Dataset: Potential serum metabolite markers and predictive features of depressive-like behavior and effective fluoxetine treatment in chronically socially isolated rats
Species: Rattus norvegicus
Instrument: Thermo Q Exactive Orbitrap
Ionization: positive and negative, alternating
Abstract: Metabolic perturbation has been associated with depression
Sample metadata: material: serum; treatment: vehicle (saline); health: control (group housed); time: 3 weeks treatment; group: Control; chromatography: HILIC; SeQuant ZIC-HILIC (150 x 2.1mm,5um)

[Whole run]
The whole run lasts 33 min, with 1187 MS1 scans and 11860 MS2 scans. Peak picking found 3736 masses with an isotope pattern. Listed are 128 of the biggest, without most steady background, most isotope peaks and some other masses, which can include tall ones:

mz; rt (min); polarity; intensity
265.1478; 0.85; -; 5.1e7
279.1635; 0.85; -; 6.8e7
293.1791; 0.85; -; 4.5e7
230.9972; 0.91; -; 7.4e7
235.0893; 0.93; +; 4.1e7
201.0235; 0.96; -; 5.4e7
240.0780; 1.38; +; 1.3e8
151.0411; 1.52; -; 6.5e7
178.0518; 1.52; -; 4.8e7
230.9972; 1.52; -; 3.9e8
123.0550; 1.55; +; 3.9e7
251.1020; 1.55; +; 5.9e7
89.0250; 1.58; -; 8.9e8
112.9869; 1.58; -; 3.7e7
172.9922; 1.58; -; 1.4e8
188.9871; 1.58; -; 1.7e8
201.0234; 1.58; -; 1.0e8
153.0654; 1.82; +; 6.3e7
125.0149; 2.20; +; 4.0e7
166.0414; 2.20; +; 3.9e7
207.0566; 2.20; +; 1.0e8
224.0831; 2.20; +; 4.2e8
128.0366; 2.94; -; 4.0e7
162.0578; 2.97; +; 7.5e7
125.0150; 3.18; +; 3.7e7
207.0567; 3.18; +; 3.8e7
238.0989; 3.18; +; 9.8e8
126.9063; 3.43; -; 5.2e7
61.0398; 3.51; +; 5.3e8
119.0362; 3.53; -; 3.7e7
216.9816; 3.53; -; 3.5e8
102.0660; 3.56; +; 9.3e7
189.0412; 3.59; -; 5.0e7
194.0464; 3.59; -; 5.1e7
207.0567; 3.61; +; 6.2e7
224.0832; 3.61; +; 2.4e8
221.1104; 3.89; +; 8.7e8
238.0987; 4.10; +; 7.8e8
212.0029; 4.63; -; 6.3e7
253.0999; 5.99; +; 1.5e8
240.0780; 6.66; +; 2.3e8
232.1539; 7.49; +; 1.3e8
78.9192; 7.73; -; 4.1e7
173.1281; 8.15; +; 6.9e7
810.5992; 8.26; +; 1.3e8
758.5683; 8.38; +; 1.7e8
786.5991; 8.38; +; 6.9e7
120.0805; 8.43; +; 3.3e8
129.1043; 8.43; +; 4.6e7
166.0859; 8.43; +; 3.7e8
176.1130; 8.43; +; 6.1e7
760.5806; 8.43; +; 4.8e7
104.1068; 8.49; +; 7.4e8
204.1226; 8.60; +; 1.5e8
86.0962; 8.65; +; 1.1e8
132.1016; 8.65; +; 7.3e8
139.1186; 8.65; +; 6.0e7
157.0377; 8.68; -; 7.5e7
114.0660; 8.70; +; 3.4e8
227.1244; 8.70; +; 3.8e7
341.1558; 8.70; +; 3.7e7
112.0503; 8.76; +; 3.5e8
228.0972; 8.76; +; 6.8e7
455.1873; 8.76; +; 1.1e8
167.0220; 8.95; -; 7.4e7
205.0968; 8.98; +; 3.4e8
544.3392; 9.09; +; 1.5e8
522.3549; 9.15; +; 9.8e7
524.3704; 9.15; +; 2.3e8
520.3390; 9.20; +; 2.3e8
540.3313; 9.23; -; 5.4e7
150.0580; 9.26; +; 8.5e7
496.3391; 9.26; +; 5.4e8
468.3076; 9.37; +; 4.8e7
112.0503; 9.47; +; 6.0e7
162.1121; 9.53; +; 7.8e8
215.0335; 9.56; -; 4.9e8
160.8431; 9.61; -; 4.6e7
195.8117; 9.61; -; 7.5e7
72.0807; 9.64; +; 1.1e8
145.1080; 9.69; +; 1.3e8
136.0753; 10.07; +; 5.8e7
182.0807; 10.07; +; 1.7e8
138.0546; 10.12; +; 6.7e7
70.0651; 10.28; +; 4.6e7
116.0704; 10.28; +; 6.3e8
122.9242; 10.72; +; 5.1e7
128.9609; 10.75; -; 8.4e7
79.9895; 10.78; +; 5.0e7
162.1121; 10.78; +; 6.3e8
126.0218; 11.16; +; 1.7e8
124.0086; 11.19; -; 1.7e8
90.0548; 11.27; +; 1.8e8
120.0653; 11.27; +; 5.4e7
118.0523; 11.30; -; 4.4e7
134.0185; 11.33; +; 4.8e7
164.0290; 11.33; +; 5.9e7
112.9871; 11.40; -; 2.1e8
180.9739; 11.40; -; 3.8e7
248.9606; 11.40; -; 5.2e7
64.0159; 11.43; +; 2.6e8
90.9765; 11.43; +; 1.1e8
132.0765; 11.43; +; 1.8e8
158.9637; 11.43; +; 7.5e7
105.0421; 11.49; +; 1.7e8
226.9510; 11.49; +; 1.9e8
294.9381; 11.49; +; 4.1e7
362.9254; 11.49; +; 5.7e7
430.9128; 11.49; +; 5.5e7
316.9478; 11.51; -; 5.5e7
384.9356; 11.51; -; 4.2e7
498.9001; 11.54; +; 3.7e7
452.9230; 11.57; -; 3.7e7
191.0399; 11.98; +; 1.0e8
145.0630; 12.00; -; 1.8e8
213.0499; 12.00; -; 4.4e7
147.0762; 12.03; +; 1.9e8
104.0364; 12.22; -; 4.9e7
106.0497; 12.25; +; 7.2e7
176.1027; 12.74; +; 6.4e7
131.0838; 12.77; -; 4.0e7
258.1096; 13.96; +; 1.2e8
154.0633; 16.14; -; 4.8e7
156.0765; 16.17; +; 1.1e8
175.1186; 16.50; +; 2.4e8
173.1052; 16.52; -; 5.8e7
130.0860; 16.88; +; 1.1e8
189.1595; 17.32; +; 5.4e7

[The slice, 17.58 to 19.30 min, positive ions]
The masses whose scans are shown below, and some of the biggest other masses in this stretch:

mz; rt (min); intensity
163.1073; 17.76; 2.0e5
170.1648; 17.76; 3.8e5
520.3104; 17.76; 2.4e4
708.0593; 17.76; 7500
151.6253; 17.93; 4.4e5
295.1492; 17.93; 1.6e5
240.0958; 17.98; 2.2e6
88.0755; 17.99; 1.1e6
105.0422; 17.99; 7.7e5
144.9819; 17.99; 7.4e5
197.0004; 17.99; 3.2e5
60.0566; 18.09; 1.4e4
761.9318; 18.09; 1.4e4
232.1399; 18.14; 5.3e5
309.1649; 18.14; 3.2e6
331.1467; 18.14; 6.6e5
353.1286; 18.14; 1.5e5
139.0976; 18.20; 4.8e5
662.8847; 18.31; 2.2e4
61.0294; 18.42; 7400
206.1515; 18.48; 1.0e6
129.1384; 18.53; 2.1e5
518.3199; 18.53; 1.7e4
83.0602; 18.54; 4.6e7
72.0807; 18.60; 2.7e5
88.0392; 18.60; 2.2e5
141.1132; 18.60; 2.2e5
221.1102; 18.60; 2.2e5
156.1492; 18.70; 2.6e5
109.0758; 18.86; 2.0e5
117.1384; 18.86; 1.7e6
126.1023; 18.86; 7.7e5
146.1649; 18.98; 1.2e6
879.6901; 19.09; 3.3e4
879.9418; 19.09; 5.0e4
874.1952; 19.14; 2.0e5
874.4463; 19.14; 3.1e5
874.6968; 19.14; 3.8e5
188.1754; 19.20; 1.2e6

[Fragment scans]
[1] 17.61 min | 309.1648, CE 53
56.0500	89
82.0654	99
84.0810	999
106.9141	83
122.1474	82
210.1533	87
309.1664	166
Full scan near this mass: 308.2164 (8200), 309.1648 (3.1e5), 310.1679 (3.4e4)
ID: Ion C12H25N2O7+, likely [M+H]+ of C12H24N2O7; structure open.
Peak assignments: 309.1664 = C12H25N2O7+ precursor | 84.0810 = C5H10N+ | 82.0654 = C5H8N+ | 56.0500 = C3H6N+

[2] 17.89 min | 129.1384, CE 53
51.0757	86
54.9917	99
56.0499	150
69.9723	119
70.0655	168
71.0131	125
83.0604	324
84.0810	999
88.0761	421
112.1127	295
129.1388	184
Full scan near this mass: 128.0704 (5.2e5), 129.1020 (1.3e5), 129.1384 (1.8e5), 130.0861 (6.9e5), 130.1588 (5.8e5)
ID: Ion C7H17N2+, likely [M+H]+ of C7H16N2; structure open. The spectrum may be mixed.
Peak assignments: 129.1388 = C7H17N2+ precursor | 112.1127 = C7H14N+ (NH3 lost) | 84.0810 = C5H10N+ (C2H7N lost) | 70.0655 = C4H8N+ (C3H9N lost) | 56.0499 = C3H6N+ (C4H11N lost)

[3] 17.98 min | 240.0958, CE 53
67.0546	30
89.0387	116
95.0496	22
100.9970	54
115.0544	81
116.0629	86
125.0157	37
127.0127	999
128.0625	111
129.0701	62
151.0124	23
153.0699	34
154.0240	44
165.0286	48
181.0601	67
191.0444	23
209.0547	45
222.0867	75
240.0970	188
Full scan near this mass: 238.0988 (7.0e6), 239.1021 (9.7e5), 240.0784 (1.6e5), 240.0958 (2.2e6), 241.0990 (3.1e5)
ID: The ion is C13H17ClNO+. What was isolated is the M+2 isotope of that ion.

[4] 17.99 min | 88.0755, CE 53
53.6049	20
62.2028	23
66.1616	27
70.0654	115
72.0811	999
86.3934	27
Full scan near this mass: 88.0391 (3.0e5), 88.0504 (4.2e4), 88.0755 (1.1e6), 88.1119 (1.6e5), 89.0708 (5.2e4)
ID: Ion C4H10NO+, likely [M+H]+ of C4H9NO; structure open.

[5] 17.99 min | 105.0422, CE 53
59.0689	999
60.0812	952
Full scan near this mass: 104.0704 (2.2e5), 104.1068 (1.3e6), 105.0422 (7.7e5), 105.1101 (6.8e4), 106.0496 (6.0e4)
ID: The ion is C4H6N2Na+. This ion alone may not settle the call.

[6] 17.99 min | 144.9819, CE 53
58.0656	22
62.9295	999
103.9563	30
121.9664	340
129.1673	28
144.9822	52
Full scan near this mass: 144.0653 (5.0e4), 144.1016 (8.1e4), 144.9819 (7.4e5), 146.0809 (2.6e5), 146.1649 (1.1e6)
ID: Likely inorganic or metal-containing ion.

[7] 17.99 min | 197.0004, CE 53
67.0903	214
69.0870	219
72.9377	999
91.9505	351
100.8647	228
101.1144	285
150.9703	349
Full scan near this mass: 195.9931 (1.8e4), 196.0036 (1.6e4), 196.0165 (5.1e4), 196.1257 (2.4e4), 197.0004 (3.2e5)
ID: Likely inorganic or metal-containing ion. This scan alone may not settle the call.

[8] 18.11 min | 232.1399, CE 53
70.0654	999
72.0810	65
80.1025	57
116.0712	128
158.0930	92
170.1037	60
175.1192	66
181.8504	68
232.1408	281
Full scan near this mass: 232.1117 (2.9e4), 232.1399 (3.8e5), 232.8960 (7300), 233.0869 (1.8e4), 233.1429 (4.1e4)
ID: Ion C8H18N5O3+, likely [M+H]+ of C8H17N5O3; structure open. Likely class: Carboxylic acids and derivatives.
Peak assignments: 232.1408 = C8H18N5O3+ precursor | 175.1192 = C6H15N4O2+ (C2H3NO lost) | 170.1037 = C6H12N5O+ (C2H6O2 lost) | 158.0930 = C6H12N3O2+ (C2H6N2O lost) | 116.0712 = C5H10NO2+ | 72.0810 = C4H10N+ | 70.0654 = C4H8N+

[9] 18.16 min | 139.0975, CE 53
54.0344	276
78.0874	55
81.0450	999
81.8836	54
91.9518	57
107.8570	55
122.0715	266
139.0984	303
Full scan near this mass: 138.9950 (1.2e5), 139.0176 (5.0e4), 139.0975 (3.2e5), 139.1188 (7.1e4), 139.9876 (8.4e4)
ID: The ion is C6H11N4+. Likely class: Diazines.
Peak assignments: 139.0984 = C6H11N4+ precursor | 122.0715 = C6H8N3+ (NH3 lost) | 81.0450 = C4H5N2+ (C2H6N2 lost) | 54.0344 = C3H4N+ (C3H7N3 lost)

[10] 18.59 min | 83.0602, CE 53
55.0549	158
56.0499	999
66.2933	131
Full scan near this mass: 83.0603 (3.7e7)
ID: Ion C4H7N2+, likely [M+H]+ of C4H6N2; structure open. This scan alone may not settle the call.
Peak assignments: 56.0499 = C3H6N+ (HCN lost)
Possible structures for C4H6N2 [M+H]+ (probability): Fomepizole, Cc1cn[nH]c1: 0.37 | 1-Methylimidazole, Cn1ccnc1: 0.10 | 4-methylimidazole, Cc1cnc[nH]1: 0.08 | not listed: 0.45

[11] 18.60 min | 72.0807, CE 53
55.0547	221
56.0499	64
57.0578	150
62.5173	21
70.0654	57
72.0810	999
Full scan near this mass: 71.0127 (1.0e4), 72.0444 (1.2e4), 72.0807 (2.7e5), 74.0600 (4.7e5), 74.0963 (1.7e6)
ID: The ion is C4H10N+.
Peak assignments: 72.0810 = C4H10N+ precursor | 56.0499 = C3H6N+ (CH4 lost) | 55.0547 = C4H7+ (NH3 lost)

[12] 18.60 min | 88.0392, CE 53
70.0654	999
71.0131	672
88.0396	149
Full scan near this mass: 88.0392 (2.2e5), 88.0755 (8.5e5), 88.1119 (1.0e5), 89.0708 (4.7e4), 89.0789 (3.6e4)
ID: The ion is C3H6NO2+. The spectrum may be mixed.

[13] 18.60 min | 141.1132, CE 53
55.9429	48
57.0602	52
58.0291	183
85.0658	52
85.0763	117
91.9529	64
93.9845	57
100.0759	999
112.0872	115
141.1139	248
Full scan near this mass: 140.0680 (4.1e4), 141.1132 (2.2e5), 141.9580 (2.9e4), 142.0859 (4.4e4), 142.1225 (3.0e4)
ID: The ion is C6H13N4+. Some main peaks are unassigned, so the spectrum may be mixed.

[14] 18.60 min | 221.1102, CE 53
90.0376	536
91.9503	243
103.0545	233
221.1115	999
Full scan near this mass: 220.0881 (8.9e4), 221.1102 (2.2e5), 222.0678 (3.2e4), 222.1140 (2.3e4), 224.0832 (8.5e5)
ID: Likely Xylazine, Cc1cccc(C)c1NC1=NCCCS1 (C12H16N2S, [M+H]+). Likely class: Benzene and substituted derivatives.
Peak assignments: 221.1115 = C12H17N2S+ precursor | 103.0545 = C8H7+ | 90.0376 = C3H8NS+
Possible structures for C12H16N2S [M+H]+ (probability): Xylazine, Cc1cccc(C)c1NC1=NCCCS1: 0.71 | N-(3-ethylphenyl)-4-methyl-4,5-dihydro-1,3-thiazol-2-amine, CCc1cccc(NC2=NC(C)CS2)c1: 0.05 | not listed: 0.24

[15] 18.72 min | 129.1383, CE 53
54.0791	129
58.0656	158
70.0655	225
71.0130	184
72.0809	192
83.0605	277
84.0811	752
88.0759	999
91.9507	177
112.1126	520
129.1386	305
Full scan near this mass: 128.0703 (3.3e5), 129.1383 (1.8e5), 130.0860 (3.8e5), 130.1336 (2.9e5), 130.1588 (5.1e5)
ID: Ion C7H17N2+, likely [M+H]+ of C7H16N2; structure open. The spectrum may be mixed.
Peak assignments: 129.1386 = C7H17N2+ precursor | 112.1126 = C7H14N+ (NH3 lost) | 84.0811 = C5H10N+ (C2H7N lost) | 72.0809 = C4H10N+ (C3H7N lost) | 70.0655 = C4H8N+ (C3H9N lost) | 58.0656 = C3H8N+ (C4H9N lost)

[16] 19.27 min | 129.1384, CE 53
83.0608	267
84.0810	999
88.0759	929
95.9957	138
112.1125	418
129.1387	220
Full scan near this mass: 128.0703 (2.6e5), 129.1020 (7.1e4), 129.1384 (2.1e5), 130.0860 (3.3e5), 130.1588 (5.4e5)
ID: Ion C7H17N2+, likely [M+H]+ of C7H16N2; structure open.
Peak assignments: 129.1387 = C7H17N2+ precursor | 112.1125 = C7H14N+ (NH3 lost) | 84.0810 = C5H10N+ (C2H7N lost)

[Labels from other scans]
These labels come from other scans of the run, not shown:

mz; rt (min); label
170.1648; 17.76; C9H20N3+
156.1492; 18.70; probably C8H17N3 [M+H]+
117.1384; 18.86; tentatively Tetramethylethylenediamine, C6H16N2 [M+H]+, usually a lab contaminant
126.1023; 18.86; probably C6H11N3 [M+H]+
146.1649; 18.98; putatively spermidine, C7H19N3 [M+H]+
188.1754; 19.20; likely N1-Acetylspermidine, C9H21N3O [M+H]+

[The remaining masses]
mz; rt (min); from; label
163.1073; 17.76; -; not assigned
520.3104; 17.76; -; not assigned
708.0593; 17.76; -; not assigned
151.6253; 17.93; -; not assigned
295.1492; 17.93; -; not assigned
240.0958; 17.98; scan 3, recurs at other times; perhaps an isotope peak of C13H17ClNO+ (perhaps background, or a peak's tail)
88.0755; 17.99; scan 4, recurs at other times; probably C4H9NO [M+H]+ (perhaps background, or a peak's tail)
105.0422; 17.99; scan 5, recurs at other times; probably C4H6N2Na+ (perhaps background, or a peak's tail)
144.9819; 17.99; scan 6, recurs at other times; probably an inorganic or metal-containing ion (perhaps background, or a peak's tail)
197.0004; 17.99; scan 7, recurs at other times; probably an inorganic or metal-containing ion (perhaps background, or a peak's tail)
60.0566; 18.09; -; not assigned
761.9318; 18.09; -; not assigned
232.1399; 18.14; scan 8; probably C8H17N5O3 [M+H]+
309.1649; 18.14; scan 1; probably C12H24N2O7 [M+H]+
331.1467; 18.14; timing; probably [M+Na]+ of the molecule that gives 309.1649 (C12H24N2O7)
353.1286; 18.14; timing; probably [M+2Na-H]+ of the molecule that gives 309.1649 (C12H24N2O7)
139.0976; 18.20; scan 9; C6H11N4+
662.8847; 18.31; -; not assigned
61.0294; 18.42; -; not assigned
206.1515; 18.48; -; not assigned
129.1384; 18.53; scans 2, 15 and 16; probably C7H16N2 [M+H]+ (the spectrum may be mixed)
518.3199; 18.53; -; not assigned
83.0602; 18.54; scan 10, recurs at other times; probably C4H6N2 [M+H]+ (perhaps background, or a peak's tail)
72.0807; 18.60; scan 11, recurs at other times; C4H10N+ (perhaps background, or a peak's tail)
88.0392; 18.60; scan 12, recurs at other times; probably C3H6NO2+ (the spectrum may be mixed) (perhaps background, or a peak's tail)
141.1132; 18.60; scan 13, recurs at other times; probably C6H13N4+ (the spectrum may be mixed) (perhaps background, or a peak's tail)
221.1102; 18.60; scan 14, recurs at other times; likely Xylazine, C12H16N2S [M+H]+ (perhaps background, or a peak's tail)
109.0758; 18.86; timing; probably [M+H-NH3]+ of the molecule that gives 126.1023 (C6H11N3)
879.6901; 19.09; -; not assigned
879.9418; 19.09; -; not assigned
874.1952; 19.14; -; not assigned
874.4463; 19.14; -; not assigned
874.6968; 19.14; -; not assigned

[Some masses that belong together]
- At 18.14 min, 3 masses probably come from one molecule, C12H24N2O7: 309.1649 [M+H]+, 331.1467 [M+Na]+ and 353.1286 [M+2Na-H]+.
- At 18.86 min, 2 masses probably come from one molecule, C6H11N3: 126.1023 [M+H]+ and 109.0758 [M+H-NH3]+.